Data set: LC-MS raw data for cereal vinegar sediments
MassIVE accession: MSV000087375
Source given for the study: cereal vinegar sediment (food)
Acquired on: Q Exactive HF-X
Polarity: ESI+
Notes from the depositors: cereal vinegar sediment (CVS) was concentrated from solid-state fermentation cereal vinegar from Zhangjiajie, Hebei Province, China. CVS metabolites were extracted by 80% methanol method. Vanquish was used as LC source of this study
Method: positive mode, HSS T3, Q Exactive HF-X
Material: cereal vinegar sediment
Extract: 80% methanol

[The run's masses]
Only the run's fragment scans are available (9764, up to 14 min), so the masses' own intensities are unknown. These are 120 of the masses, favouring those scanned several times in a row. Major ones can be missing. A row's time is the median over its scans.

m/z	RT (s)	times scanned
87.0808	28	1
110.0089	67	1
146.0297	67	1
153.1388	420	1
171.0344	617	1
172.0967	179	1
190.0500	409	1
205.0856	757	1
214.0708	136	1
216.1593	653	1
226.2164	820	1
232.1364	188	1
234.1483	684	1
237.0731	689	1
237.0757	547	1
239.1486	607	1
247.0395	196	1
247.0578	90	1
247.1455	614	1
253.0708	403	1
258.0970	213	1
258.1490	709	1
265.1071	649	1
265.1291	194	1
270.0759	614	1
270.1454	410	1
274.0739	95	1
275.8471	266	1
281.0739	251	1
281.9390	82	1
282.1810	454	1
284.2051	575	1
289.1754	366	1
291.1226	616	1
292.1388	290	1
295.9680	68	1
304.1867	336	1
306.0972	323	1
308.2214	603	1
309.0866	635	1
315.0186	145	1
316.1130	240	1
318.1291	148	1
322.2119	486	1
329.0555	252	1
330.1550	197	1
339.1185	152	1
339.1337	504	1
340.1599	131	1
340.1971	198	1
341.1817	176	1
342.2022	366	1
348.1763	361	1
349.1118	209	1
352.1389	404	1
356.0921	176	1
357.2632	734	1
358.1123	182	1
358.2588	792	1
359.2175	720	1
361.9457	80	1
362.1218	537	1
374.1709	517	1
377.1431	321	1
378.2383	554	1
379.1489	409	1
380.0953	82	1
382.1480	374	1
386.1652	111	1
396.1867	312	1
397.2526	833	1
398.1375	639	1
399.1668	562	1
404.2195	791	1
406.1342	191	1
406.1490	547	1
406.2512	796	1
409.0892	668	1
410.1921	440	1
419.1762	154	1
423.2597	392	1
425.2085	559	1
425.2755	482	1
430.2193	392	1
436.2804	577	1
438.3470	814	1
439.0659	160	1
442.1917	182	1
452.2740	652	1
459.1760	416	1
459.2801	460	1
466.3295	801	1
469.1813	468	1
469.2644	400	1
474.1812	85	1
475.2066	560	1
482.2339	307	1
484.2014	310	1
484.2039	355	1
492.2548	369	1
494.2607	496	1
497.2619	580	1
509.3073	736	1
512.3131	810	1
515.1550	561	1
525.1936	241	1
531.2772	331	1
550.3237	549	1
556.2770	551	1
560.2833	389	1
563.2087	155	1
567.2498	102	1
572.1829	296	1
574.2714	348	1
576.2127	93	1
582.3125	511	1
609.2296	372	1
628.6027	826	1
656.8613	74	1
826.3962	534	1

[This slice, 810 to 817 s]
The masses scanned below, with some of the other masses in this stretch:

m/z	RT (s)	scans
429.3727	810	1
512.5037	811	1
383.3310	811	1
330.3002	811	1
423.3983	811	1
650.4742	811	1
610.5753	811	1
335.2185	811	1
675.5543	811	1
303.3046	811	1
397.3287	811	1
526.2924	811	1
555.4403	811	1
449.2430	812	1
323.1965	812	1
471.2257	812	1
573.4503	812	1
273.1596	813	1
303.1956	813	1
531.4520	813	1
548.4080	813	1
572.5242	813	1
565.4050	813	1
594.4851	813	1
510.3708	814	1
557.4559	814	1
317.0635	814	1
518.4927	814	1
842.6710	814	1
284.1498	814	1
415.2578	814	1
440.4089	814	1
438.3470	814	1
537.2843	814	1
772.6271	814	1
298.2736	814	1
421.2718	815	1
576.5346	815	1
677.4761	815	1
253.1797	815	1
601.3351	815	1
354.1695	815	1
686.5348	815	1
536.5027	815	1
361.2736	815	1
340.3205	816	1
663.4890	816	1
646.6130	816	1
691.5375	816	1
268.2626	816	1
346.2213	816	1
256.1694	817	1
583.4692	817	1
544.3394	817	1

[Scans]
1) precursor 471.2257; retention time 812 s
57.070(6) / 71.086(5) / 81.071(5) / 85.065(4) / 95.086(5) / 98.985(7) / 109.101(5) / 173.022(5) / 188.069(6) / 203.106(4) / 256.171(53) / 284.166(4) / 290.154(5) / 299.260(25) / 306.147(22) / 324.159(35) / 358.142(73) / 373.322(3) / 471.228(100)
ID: Fragments with one fitting formula: 109.101 C8H13+, 95.086 C7H11+, 81.071 C6H9+, 71.086 C5H11+, 57.070 C4H9+.

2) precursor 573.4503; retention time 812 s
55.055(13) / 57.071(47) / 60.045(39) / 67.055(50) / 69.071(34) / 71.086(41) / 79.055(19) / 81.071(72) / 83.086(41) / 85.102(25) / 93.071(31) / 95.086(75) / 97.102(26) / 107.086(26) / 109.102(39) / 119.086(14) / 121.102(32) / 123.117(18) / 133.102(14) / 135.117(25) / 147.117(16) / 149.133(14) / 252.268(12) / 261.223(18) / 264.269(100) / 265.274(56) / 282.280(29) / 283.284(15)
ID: Tentative composition C34H62NaO5+. This spectrum alone may not be enough to confirm it.
Peaks: 261.223: C18H29O+; 149.133: C11H17+; 147.117: C11H15+; 135.117: C10H15+; 133.102: C10H13+; 123.117: C9H15+; 121.102: C9H13+; 119.086: C9H11+; 109.102: C8H13+; 107.086: C8H11+; 97.102: C7H13+; 95.086: C7H11+; 93.071: C7H9+; 85.102: C6H13+; 83.086: C6H11+; 81.071: C6H9+; 79.055: C6H7+; 71.086: C5H11+; 69.071: C5H9+; 67.055: C5H7+; 57.071: C4H9+; 55.055: C4H7+

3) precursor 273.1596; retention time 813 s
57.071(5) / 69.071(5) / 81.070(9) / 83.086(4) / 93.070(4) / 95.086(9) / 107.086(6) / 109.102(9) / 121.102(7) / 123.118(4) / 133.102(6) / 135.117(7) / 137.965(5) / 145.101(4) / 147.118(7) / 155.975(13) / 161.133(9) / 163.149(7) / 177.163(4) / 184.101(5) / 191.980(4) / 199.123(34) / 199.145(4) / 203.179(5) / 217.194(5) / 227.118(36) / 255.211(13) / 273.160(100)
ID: Tentative composition C16H21N2O2+.
Peaks: 273.160: C16H21N2O2+ (precursor); 227.118: C14H15N2O+ loss of C2H6O; 199.123: C13H15N2+ loss of C3H6O2; 184.101: C12H12N2+•; 163.149: C12H19+; 161.133: C12H17+; 147.118: C11H15+; 145.101: C11H13+; 135.117: C10H15+; 133.102: C10H13+; 123.118: C9H15+; 121.102: C9H13+; 109.102: C8H13+; 107.086: C8H11+; 95.086: C7H11+; 93.070: C7H9+; 83.086: C6H11+; 81.070: C6H9+; 69.071: C5H9+; 57.071: C4H9+

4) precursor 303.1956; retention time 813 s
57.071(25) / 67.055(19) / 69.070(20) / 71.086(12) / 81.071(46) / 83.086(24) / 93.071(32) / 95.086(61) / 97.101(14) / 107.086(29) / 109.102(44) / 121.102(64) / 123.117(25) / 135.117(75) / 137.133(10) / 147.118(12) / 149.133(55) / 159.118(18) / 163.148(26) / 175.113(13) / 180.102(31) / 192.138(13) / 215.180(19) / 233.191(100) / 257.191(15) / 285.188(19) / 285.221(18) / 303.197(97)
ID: Ion formula C19H27O3+; adduct and structure open.
Peaks: 303.197: C19H27O3+ (precursor); 257.191: C18H25O+ loss of CH2O2; 233.191: C16H25O+ loss of C3H2O2; 215.180: C16H23+ loss of C3H4O3; 175.113: C12H15O+; 163.148: C12H19+; 159.118: C12H15+; 149.133: C11H17+; 147.118: C11H15+; 137.133: C10H17+; 135.117: C10H15+; 123.117: C9H15+; 121.102: C9H13+; 109.102: C8H13+; 107.086: C8H11+; 97.101: C7H13+; 95.086: C7H11+; 93.071: C7H9+; 83.086: C6H11+; 81.071: C6H9+; 71.086: C5H11+; 69.070: C5H9+; 67.055: C5H7+; 57.071: C4H9+

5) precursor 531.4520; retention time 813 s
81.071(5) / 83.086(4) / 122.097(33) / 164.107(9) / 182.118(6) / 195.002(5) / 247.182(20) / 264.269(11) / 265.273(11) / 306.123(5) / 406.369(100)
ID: Ranked ion formulas (unconfirmed): C33H59N2O3+, score 0.89. Top candidate: [M+H]+ of C33H58N2O3. If C33H59N2O3+: fragment formulas: 406.369 C26H48NO2+, 264.269 C18H34N+, 247.182 C15H23N2O+, 182.118 C10H16NO2+, 164.107 C10H14NO+, 122.097 C8H12N+, 83.086 C6H11+, 81.071 C6H9+.

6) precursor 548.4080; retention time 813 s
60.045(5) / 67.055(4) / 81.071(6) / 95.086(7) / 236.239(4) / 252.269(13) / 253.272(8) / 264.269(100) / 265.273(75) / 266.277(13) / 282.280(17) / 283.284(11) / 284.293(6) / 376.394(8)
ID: Fragments with one fitting formula: 95.086 C7H11+, 81.071 C6H9+, 60.045 C2H6NO+.

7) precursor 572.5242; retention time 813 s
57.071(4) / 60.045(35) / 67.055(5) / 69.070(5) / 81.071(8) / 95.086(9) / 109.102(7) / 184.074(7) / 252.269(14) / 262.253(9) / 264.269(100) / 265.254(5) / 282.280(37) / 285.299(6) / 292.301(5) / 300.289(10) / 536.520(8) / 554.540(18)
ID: Tentative composition C34H70NO5+.
Peaks: 292.301: C20H38N+; 282.280: C18H36NO+; 265.254: C18H33O+; 264.269: C18H34N+; 252.269: C17H34N+; 109.102: C8H13+; 95.086: C7H11+; 81.071: C6H9+; 69.070: C5H9+; 67.055: C5H7+; 60.045: C2H6NO+; 57.071: C4H9+

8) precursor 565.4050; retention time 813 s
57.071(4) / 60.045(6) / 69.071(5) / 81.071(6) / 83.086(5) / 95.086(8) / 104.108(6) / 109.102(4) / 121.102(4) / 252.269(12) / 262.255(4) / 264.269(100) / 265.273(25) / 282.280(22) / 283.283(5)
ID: Fragments with one fitting formula: 104.108 C5H14NO+, 95.086 C7H11+, 81.071 C6H9+, 69.071 C5H9+, 60.045 C2H6NO+. Ranked ion formulas (unconfirmed): C28H57N2O9+, score 0.16.

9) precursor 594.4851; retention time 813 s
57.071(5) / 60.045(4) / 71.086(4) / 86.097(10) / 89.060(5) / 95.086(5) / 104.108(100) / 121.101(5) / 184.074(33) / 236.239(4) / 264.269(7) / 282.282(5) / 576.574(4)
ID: Tentatively the lipid LPC O-24:0 (C32H68NO6P, [M+H]+).
Peaks: 264.269: C18H34N+; 236.239: C16H30N+; 184.074: C5H15NO4P+; 121.101: C9H13+; 104.108: C5H14NO+; 95.086: C7H11+; 86.097: C5H12N+; 71.086: C5H11+; 60.045: C2H6NO+; 57.071: C4H9+

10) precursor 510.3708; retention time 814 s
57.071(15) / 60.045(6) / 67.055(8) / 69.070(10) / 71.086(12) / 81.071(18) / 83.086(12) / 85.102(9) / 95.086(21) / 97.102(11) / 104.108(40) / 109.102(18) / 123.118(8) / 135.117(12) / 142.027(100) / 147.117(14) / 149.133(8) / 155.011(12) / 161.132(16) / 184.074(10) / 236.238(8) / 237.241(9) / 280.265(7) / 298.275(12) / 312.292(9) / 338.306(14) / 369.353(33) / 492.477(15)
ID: Ion formula C29H53NO4P+; adduct and structure open.
Peaks: 369.353: C27H45+; 280.265: C18H34NO+; 236.238: C16H30N+; 184.074: C5H15NO4P+; 161.132: C12H17+; 149.133: C11H17+; 147.117: C11H15+; 142.027: C2H9NO4P+; 135.117: C10H15+; 123.118: C9H15+; 109.102: C8H13+; 104.108: C5H14NO+; 97.102: C7H13+; 95.086: C7H11+; 85.102: C6H13+; 83.086: C6H11+; 81.071: C6H9+; 71.086: C5H11+; 69.070: C5H9+; 67.055: C5H7+; 60.045: C2H6NO+; 57.071: C4H9+

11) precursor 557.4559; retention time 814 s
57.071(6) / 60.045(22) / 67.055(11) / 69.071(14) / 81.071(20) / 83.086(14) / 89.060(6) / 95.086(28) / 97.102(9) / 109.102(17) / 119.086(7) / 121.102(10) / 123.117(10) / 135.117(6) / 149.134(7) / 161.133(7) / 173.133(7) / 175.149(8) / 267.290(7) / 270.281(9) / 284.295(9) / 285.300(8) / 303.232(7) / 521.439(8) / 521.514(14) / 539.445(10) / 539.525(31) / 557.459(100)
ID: Tentative composition C36H61O4+. This spectrum alone may not be enough to confirm it.
Peaks: 557.459: C36H61O4+ (precursor); 521.439: C36H57O2+ loss of 2 H2O; 175.149: C13H19+; 173.133: C13H17+; 161.133: C12H17+; 149.134: C11H17+; 135.117: C10H15+; 123.117: C9H15+; 121.102: C9H13+; 119.086: C9H11+; 109.102: C8H13+; 97.102: C7H13+; 95.086: C7H11+; 83.086: C6H11+; 81.071: C6H9+; 69.071: C5H9+; 67.055: C5H7+; 57.071: C4H9+

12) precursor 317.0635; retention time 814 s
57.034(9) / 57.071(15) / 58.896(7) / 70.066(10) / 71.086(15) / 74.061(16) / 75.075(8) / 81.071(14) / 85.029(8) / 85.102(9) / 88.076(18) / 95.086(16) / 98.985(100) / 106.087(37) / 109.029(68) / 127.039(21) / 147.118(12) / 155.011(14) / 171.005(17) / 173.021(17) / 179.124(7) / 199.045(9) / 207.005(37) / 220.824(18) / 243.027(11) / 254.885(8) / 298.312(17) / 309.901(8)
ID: Neutral losses: C6H10O5 to 155.011. Fragments with one fitting formula: 127.039 C6H7O3+, 109.029 C6H5O2+, 106.087 C4H12NO2+, 95.086 C7H11+, 88.076 C4H10NO+, 85.102 C6H13+, 85.029 C4H5O2+, 81.071 C6H9+, 74.061 C3H8NO+, 71.086 C5H11+, 70.066 C4H8N+, 57.071 C4H9+, 57.034 C3H5O+.

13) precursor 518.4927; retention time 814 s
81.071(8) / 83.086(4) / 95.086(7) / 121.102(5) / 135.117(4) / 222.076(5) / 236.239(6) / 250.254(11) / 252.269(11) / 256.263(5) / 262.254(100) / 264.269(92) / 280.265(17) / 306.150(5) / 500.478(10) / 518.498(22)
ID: Ion formula C34H64NO2+; adduct and structure open.
Peaks: 518.498: C34H64NO2+ (precursor); 280.265: C18H34NO+; 264.269: C18H34N+; 262.254: C18H32N+; 252.269: C17H34N+; 250.254: C17H32N+; 236.239: C16H30N+; 135.117: C10H15+; 121.102: C9H13+; 95.086: C7H11+; 83.086: C6H11+; 81.071: C6H9+

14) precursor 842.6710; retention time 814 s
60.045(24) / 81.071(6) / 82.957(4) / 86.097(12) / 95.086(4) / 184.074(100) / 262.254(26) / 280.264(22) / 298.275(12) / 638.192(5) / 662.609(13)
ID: Fragments with one fitting formula: 86.097 C5H12N+, 81.071 C6H9+, 60.045 C2H6NO+.

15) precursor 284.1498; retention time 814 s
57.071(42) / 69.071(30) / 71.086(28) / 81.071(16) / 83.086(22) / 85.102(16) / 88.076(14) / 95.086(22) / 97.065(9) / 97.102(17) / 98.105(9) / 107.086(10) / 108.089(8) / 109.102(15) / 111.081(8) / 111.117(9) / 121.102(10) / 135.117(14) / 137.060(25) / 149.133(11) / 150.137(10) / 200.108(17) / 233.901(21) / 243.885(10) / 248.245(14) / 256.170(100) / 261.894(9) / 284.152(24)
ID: Tentative composition C14H22NO5+.
Peaks: 284.152: C14H22NO5+ (precursor); 200.108: C13H14NO+; 149.133: C11H17+; 137.060: C8H9O2+; 135.117: C10H15+; 121.102: C9H13+; 111.117: C8H15+; 111.081: C7H11O+; 109.102: C8H13+; 107.086: C8H11+; 97.102: C7H13+; 97.065: C6H9O+; 95.086: C7H11+; 88.076: C4H10NO+; 85.102: C6H13+; 83.086: C6H11+; 81.071: C6H9+; 71.086: C5H11+; 69.071: C5H9+; 57.071: C4H9+

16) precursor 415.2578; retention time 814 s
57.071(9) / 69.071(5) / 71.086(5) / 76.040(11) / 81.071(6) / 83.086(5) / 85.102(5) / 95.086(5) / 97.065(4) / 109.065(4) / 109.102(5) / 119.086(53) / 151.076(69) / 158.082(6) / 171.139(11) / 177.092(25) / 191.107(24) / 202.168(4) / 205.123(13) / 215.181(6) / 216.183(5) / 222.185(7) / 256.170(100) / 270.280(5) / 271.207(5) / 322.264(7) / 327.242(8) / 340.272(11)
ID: Fragments with one fitting formula: 171.139 C10H19O2+, 158.082 C7H12NO3+, 119.086 C9H11+, 81.071 C6H9+, 76.040 C2H6NO2+, 69.071 C5H9+. Ranked ion formulas (unconfirmed): C24H35N2O4+, score 0.11.

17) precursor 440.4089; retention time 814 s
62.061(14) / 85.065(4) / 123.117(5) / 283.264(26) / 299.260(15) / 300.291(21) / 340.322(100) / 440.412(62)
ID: C27H54NO3+; most likely C27H53NO3 as [M+H]+. No structure assigned.
Peaks: 440.412: C27H54NO3+ (precursor); 340.322: C21H42NO2+; 300.291: C18H38NO2+; 299.260: C18H35O3+; 283.264: C18H35O2+; 123.117: C9H15+; 85.065: C5H9O+; 62.061: C2H8NO+
Possible structures for C27H53NO3 [M+H]+ (probability): CCCCCCCCCCCCCCCC(=O)OCCN1C(C)(C)CC(O)CC1(C)C (in silico) 20%; something else 80%

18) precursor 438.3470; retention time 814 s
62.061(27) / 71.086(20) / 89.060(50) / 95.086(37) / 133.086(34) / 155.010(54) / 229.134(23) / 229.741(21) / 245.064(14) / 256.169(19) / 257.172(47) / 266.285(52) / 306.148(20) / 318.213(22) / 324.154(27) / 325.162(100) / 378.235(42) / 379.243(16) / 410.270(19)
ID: Fragments with one fitting formula: 95.086 C7H11+, 89.060 C4H9O2+, 71.086 C5H11+. Possible markers: 89.060 (polyethylene glycol unit).

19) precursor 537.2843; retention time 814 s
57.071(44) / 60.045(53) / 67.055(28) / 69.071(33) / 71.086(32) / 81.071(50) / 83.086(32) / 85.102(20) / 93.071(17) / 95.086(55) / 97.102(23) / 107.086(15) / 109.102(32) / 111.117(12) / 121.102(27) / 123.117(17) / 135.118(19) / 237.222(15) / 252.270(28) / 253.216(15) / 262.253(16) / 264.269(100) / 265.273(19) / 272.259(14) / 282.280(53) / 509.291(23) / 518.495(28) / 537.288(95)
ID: Neutral losses: CO to 509.291. Fragments with one fitting formula: 135.118 C10H15+, 123.117 C9H15+, 121.102 C9H13+, 111.117 C8H15+, 109.102 C8H13+, 107.086 C8H11+, 97.102 C7H13+, 95.086 C7H11+, 93.071 C7H9+, 85.102 C6H13+, 83.086 C6H11+, 81.071 C6H9+, 71.086 C5H11+, 69.071 C5H9+, 67.055 C5H7+, 60.045 C2H6NO+, 57.071 C4H9+.

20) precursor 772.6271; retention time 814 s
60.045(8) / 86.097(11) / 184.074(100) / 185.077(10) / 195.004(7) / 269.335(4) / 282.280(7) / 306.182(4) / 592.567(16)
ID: Neutral losses: C6H12O6 to 592.567. Fragments with one fitting formula: 86.097 C5H12N+, 60.045 C2H6NO+.

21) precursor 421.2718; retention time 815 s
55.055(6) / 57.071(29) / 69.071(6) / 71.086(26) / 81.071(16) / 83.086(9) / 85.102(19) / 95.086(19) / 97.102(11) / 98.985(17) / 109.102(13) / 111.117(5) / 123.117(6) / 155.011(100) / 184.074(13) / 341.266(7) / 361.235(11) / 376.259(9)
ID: Tentative composition C21H42O6P+.
Peaks: 155.011: C3H8O5P+; 123.117: C9H15+; 111.117: C8H15+; 109.102: C8H13+; 98.985: H4O4P+; 97.102: C7H13+; 95.086: C7H11+; 85.102: C6H13+; 83.086: C6H11+; 81.071: C6H9+; 71.086: C5H11+; 69.071: C5H9+; 57.071: C4H9+; 55.055: C4H7+
Possible structures for C21H41O6P [M+H]+ (probability): CPA(18:0/0:0), CCCCCCCCCCCCCCCCCC(=O)OCC1COP(=O)(O)O1 31%; something else 69%

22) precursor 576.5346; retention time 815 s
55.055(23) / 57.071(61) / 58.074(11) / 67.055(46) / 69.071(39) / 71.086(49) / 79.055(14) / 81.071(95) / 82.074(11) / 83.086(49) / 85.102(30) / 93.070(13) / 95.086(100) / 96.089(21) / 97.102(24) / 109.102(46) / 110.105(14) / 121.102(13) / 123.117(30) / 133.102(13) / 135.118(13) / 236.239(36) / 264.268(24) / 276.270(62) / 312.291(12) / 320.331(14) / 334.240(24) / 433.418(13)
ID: Ion formula C37H70NO3+; adduct and structure open.
Peaks: 312.291: C19H38NO2+; 276.270: C19H34N+; 236.239: C16H30N+; 135.118: C10H15+; 133.102: C10H13+; 123.117: C9H15+; 121.102: C9H13+; 109.102: C8H13+; 97.102: C7H13+; 95.086: C7H11+; 93.070: C7H9+; 85.102: C6H13+; 83.086: C6H11+; 81.071: C6H9+; 79.055: C6H7+; 71.086: C5H11+; 69.071: C5H9+; 67.055: C5H7+; 57.071: C4H9+; 55.055: C4H7+

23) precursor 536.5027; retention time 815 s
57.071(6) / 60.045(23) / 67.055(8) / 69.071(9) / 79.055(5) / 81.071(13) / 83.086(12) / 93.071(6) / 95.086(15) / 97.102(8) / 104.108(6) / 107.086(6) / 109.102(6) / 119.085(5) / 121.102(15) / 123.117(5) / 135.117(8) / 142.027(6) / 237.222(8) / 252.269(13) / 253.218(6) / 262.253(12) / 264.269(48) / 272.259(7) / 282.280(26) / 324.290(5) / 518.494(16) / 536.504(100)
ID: Cer 18:1;O2/16:1, C34H65NO3, [M+H]+; ceramide by its class-specific fragments.
Peaks: 536.504: C34H66NO3+ (precursor); 518.494: C34H64NO2+ loss of H2O; 324.290: C20H38NO2+; 282.280: C18H36NO+; 272.259: C16H34NO2+; 264.269: C18H34N+; 253.218: C16H29O2+; 252.269: C17H34N+; 237.222: C16H29O+; 135.117: C10H15+; 123.117: C9H15+; 121.102: C9H13+; 119.085: C9H11+; 109.102: C8H13+; 107.086: C8H11+; 97.102: C7H13+; 95.086: C7H11+; 93.071: C7H9+; 83.086: C6H11+; 81.071: C6H9+; 79.055: C6H7+; 69.071: C5H9+; 67.055: C5H7+; 60.045: C2H6NO+; 57.071: C4H9+

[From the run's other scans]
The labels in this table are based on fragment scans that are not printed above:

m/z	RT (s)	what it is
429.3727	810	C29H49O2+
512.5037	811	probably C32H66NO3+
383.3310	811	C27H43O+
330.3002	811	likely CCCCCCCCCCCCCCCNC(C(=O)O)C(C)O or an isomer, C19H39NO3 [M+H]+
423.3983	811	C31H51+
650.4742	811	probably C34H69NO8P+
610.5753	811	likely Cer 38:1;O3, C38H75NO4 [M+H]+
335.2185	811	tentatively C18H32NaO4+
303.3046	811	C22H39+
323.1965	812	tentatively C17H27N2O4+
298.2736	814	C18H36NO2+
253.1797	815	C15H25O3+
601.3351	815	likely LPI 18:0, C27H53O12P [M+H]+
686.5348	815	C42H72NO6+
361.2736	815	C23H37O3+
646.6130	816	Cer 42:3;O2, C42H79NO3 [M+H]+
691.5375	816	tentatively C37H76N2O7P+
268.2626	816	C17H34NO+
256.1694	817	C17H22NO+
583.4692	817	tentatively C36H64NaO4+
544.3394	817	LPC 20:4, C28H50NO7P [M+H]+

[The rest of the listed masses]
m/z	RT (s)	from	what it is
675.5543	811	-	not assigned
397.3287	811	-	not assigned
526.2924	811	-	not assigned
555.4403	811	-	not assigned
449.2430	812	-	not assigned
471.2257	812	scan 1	not assigned
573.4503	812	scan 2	tentatively C34H62NaO5+
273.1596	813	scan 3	tentatively C16H21N2O2+
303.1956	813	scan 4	C19H27O3+
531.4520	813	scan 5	not assigned
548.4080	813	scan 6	not assigned
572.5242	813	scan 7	tentatively C34H70NO5+
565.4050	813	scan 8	not assigned
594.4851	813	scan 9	tentatively LPC O-24:0, C32H68NO6P [M+H]+
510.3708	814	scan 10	C29H53NO4P+
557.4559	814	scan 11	tentatively C36H61O4+
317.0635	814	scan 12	not assigned
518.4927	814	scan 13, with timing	probably [M+H-H2O]+ of the molecule that gives 536.5027 (Cer 18:1;O2/16:1)
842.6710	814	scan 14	not assigned
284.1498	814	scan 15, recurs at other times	tentatively C14H22NO5+ (perhaps background, or a peak's tail)
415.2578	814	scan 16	not assigned
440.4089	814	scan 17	probably C27H53NO3 [M+H]+
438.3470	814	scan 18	not assigned
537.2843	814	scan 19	not assigned
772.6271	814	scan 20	not assigned
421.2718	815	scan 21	tentatively C21H42O6P+
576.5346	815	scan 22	C37H70NO3+
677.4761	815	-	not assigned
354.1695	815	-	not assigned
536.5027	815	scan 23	Cer 18:1;O2/16:1, C34H65NO3 [M+H]+
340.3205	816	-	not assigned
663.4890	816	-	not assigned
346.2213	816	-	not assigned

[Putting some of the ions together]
- At 815 s, 2 masses probably come from one molecule, Cer 18:1;O2/16:1 (C34H65NO3): 536.5027 [M+H]+ and 518.4927 [M+H-H2O]+.